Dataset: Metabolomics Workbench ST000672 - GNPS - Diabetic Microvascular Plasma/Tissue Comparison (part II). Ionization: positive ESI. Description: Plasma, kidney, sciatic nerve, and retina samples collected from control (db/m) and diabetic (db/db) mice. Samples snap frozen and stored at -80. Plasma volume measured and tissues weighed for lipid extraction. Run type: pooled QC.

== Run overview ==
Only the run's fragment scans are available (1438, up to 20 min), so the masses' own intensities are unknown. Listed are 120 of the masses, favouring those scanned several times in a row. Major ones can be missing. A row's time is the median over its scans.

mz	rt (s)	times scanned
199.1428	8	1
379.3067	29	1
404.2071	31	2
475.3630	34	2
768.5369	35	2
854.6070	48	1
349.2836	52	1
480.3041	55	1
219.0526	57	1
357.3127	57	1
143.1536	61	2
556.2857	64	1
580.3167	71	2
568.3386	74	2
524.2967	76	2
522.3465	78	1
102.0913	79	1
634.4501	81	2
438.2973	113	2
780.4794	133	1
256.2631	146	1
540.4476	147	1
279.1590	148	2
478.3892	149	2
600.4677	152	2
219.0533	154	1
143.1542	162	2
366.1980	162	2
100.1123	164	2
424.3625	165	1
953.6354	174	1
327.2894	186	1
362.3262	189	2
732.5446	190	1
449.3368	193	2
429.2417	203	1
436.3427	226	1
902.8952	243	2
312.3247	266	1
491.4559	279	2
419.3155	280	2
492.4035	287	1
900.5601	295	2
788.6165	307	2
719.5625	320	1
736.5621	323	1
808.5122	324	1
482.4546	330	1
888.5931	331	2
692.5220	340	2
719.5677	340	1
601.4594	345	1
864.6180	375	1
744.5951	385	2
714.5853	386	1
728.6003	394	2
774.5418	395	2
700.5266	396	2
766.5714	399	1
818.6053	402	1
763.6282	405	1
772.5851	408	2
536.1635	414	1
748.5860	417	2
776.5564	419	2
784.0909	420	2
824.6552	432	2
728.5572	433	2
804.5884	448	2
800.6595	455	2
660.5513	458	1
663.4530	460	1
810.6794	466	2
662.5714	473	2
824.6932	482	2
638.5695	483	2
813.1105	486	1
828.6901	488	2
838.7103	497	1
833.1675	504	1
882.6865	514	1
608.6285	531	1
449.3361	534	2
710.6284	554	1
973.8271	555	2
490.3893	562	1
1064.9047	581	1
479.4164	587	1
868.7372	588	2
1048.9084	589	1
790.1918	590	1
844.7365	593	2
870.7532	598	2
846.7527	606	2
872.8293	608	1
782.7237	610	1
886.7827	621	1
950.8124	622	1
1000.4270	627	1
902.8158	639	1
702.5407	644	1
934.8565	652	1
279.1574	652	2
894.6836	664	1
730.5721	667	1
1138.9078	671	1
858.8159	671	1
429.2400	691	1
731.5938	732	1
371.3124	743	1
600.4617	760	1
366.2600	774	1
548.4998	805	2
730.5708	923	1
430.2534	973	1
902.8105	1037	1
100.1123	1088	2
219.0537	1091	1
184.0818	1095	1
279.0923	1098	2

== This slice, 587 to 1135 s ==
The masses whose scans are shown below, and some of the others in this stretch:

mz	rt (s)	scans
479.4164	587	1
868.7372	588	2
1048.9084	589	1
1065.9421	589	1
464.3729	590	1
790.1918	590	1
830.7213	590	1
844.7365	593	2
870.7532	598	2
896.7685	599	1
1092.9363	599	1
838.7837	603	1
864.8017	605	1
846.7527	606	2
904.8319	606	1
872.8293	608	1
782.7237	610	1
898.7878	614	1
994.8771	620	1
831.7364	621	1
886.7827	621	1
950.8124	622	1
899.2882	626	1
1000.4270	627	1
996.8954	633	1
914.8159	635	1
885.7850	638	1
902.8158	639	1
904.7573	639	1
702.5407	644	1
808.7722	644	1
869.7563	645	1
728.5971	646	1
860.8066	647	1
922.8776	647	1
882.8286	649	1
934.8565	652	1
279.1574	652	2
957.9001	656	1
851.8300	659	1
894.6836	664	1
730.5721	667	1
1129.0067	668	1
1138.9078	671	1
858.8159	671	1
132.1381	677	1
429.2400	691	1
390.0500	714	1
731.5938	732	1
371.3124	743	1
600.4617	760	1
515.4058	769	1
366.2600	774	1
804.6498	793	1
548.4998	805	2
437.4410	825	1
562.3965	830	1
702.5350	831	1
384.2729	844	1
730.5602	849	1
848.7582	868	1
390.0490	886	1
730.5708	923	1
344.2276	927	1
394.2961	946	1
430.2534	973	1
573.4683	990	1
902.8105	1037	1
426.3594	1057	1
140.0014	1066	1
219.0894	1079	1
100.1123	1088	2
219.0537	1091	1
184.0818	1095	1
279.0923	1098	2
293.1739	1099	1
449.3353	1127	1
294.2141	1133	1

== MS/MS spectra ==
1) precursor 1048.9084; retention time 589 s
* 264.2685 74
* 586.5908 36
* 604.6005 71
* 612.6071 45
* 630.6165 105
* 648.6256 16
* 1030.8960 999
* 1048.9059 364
Peaks explained: 1030.8960 C64H120NO8+, 630.6165 C42H80NO2+. Ion formula probably C64H122NO9+. (p = 0.89)

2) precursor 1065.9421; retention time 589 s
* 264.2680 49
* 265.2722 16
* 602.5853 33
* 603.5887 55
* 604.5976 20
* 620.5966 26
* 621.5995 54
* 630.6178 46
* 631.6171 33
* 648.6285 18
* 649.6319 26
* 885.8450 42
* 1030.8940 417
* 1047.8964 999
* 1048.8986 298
Ion formula probably C64H125N2O9+. This ion alone may not settle the call.

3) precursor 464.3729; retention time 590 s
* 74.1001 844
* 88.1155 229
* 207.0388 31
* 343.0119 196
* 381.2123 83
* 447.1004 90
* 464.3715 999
Ion formula probably C28H50NO4+. A better scan would help confirm this.

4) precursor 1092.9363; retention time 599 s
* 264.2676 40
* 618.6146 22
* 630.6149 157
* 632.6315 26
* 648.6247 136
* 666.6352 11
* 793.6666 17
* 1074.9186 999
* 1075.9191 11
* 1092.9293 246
Ion formula probably C66H126NO10+. This ion alone may not settle the call.

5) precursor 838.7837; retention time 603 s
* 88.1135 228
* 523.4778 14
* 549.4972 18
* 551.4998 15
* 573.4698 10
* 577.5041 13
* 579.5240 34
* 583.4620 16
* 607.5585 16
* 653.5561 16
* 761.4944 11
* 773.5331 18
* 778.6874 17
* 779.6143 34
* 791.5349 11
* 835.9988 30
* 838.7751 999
Ion formula probably C52H104NO6+. A better scan would help confirm this.

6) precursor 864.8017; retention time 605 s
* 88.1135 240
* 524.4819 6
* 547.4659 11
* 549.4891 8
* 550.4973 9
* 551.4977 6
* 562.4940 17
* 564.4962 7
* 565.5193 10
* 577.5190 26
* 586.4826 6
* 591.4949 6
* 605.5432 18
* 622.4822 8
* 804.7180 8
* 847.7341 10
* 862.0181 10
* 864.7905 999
Ion formula probably C54H106NO6+. A better scan would help confirm this.

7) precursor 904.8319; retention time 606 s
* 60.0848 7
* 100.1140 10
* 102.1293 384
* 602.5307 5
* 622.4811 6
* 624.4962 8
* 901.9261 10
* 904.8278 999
Ion formula probably C57H110NO6+. A better scan would help confirm this.

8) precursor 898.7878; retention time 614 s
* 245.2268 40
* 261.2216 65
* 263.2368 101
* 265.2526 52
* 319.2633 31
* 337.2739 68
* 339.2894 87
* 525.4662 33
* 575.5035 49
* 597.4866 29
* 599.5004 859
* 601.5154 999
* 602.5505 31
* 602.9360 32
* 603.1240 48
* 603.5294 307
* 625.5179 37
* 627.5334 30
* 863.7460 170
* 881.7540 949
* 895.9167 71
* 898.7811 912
Composition C57H104NO6+; not identified further.

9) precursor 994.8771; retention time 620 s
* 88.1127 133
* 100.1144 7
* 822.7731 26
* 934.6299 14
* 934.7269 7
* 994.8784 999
Ion formula probably C64H116NO6+. (p = 0.89)

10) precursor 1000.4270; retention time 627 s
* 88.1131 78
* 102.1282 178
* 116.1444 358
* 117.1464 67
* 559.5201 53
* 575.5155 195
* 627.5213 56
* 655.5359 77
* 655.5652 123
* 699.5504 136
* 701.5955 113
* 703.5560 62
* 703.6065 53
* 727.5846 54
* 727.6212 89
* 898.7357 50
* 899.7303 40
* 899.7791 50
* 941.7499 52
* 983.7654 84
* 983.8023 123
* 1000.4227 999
Small ions: 116.1444 C7H18N+, 102.1282 C6H16N+, 88.1131 C5H14N+.

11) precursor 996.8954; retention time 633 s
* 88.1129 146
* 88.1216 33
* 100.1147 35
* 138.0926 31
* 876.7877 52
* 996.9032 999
Ion formula probably C64H118NO6+. (p = 0.84)

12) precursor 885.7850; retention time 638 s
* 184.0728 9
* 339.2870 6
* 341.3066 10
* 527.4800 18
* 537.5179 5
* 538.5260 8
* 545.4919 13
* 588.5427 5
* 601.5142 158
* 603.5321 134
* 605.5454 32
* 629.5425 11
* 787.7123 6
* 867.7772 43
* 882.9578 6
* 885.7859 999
Losses from the precursor: H2O to 867.7772. Ion formula probably C57H105O6+. (p = 0.75) Likely class: Glycerolipids. A better scan would help confirm this.

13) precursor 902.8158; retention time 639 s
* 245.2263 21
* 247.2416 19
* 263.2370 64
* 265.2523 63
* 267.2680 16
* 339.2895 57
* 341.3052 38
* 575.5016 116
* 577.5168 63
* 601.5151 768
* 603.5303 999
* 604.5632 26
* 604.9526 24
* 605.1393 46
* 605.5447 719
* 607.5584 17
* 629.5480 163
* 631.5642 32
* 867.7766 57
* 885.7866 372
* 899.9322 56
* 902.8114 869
Level 3: TG 54:3 | C57H104O6 | [M+NH4]+. Only the total of carbons and double bonds is known.

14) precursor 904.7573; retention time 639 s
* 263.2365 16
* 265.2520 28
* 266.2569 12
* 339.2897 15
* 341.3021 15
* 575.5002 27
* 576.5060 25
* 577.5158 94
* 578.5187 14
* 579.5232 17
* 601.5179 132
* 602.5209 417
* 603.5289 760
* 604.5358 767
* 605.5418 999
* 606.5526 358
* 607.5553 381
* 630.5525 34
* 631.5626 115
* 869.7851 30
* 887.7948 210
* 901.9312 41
Ion formula probably C53H103NNaO8+. This ion alone may not settle the call. (p = 0.53)

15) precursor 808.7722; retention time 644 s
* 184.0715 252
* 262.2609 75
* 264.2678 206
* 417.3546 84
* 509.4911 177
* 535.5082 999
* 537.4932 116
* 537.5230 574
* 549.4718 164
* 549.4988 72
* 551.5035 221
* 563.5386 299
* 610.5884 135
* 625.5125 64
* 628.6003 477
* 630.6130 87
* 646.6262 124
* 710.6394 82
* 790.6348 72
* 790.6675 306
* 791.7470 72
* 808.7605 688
Ion formula probably C51H102NO5+. (p = 0.70)

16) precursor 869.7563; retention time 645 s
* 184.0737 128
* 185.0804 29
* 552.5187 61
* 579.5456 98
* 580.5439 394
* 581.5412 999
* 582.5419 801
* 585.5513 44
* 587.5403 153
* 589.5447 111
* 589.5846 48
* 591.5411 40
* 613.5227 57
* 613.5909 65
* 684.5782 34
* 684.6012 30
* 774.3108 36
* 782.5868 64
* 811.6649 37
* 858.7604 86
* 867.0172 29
Ion formula probably C54H102NaO6+. This ion alone may not settle the call.

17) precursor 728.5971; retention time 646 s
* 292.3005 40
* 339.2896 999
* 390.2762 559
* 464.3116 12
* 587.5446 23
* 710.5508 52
Candidate ion formulas, none certain: C42H83NO6P+ 0.26; C42H82NO8+ 0.16.

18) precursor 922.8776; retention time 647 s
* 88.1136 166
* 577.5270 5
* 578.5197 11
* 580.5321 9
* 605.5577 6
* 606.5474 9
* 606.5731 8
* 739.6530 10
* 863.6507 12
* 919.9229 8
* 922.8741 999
Ion formula probably C58H116NO6+. A better scan would help confirm this.

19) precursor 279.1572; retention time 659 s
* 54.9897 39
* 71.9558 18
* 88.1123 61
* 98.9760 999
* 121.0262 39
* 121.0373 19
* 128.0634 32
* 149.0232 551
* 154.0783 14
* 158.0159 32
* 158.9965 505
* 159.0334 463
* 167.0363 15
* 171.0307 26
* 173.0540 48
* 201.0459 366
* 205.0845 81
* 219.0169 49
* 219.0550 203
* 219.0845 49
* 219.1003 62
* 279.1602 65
Probably not a sample metabolite as such: calcium adduct ion, CaC10H27N2O4+. (p = 0.73)

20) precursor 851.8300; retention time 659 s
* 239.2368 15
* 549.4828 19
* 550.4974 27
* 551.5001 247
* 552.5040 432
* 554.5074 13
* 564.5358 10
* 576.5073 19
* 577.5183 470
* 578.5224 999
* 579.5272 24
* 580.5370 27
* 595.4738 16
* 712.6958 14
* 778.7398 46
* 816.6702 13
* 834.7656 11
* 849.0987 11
Ion formula probably C54H108NO5+. What was isolated is the M+1 isotope of that ion.

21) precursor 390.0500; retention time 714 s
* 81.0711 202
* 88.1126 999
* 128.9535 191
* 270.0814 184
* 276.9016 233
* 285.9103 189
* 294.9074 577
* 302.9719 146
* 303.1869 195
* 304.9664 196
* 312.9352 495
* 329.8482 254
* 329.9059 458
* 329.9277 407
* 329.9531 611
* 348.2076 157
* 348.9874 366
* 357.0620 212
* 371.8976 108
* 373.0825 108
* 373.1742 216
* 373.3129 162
Small ions: 88.1126 C5H14N+, 81.0711 C6H9+.

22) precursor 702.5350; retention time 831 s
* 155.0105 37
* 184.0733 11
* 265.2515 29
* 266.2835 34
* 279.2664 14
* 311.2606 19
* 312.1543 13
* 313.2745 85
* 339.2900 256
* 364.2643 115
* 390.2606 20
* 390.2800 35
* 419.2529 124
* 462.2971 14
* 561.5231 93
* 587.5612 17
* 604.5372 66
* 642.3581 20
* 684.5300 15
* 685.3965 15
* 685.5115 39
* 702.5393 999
Losses from the precursor: NH3 to 685.5115. Ion formula probably C35H76NO12+. The call may need more than this one scan. (p = 0.56)

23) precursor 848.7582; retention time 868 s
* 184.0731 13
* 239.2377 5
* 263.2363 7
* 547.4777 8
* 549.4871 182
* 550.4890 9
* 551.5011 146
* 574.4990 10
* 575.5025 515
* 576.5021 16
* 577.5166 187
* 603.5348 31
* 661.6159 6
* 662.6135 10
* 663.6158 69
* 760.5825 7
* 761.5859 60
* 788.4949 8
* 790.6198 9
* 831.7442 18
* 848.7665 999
Ion formula probably C53H100NO6+.

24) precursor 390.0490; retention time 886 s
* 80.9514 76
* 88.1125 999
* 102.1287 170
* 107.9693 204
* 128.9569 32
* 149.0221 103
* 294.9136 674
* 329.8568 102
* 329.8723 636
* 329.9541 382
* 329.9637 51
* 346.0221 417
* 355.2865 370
Small ions: 102.1287 C6H16N+, 88.1125 C5H14N+.

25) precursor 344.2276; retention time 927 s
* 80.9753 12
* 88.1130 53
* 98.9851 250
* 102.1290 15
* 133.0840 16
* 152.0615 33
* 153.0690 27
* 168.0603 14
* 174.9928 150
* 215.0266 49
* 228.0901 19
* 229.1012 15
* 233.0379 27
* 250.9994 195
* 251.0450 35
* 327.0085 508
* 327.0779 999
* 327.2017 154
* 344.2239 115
Losses from the precursor: NH3 to 327.2017. Small ions: 88.1130 C5H14N+.

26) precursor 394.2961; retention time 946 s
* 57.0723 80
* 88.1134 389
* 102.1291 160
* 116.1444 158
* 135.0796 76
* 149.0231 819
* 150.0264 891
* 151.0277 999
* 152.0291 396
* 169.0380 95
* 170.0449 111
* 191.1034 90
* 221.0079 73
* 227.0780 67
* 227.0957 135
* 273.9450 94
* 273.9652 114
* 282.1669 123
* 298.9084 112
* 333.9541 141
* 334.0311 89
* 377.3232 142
Small ions: 116.1444 C7H18N+, 102.1291 C6H16N+.

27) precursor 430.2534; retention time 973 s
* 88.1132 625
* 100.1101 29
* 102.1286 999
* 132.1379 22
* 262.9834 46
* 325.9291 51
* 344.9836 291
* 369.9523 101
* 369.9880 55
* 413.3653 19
Small ions: 102.1286 C6H16N+, 88.1132 C5H14N+.

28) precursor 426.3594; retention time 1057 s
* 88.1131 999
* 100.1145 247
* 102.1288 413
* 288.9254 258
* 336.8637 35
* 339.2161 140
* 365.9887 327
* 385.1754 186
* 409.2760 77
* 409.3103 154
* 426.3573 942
Small ions: 102.1288 C6H16N+, 88.1131 C5H14N+.

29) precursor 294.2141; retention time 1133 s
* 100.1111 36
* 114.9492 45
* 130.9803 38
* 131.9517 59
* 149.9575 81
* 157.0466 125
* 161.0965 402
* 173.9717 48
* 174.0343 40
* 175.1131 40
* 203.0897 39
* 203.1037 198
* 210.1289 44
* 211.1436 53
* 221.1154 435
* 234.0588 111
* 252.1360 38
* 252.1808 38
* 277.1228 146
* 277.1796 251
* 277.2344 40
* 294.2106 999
Small ions: 100.1111 C6H14N+.

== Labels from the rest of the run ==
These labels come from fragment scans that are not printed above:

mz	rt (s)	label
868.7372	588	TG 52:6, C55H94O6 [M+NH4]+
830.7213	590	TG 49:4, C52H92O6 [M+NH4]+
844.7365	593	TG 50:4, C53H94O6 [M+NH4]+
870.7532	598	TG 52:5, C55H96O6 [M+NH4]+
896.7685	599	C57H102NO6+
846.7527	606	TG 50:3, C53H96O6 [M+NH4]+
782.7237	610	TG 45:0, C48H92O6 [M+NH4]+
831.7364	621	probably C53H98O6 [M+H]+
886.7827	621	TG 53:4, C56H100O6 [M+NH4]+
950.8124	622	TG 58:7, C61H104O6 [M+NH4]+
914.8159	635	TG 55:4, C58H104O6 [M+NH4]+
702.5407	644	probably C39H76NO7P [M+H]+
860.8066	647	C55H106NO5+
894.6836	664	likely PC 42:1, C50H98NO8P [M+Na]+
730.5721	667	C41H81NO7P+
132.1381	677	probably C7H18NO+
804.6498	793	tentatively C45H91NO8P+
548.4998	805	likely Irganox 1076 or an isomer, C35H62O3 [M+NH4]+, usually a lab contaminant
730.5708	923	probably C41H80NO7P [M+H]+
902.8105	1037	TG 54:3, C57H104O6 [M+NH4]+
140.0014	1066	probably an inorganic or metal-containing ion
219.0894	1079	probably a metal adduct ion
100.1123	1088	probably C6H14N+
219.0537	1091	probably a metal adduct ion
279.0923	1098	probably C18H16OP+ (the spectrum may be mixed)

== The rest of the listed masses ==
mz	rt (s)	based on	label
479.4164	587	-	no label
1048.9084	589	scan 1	tentatively C64H122NO9+
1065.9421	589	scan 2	tentatively C64H125N2O9+
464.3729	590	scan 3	tentatively C28H50NO4+
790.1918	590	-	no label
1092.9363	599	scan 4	tentatively C66H126NO10+
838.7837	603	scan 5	tentatively C52H104NO6+
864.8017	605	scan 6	tentatively C54H106NO6+
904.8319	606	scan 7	tentatively C57H110NO6+
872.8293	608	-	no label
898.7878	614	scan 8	probably C57H104NO6+
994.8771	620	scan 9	tentatively C64H116NO6+
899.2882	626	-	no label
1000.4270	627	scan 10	no label
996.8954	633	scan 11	tentatively C64H118NO6+
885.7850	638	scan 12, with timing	probably [M+H]+ of the molecule that gives 902.8158 (TG 54:3)
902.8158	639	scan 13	TG 54:3, C57H104O6 [M+NH4]+
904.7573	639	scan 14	tentatively C53H103NNaO8+
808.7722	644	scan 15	tentatively C51H102NO5+
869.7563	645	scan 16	tentatively C54H102NaO6+
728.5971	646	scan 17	no label
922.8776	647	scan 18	tentatively C58H116NO6+
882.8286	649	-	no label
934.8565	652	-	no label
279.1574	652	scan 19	probably a calcium adduct ion
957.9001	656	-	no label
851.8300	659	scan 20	perhaps an isotope peak of C54H108NO5+
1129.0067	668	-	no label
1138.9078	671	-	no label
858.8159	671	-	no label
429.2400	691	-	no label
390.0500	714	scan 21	no label
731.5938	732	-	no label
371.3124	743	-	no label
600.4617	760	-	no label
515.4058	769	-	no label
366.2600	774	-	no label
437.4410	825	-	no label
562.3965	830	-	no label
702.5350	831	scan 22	tentatively C35H76NO12+
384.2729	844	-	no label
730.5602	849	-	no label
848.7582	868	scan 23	perhaps an isotope peak of C53H100NO6+
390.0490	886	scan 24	no label
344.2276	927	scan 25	no label
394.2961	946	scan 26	no label
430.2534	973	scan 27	no label
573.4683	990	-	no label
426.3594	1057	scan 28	no label
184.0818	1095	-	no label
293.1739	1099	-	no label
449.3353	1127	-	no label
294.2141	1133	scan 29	no label

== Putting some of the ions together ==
- At 639 s, 2 masses probably come from one molecule, TG 54:3 (C57H104O6): 902.8158 [M+NH4]+ and 885.7850 [M+H]+.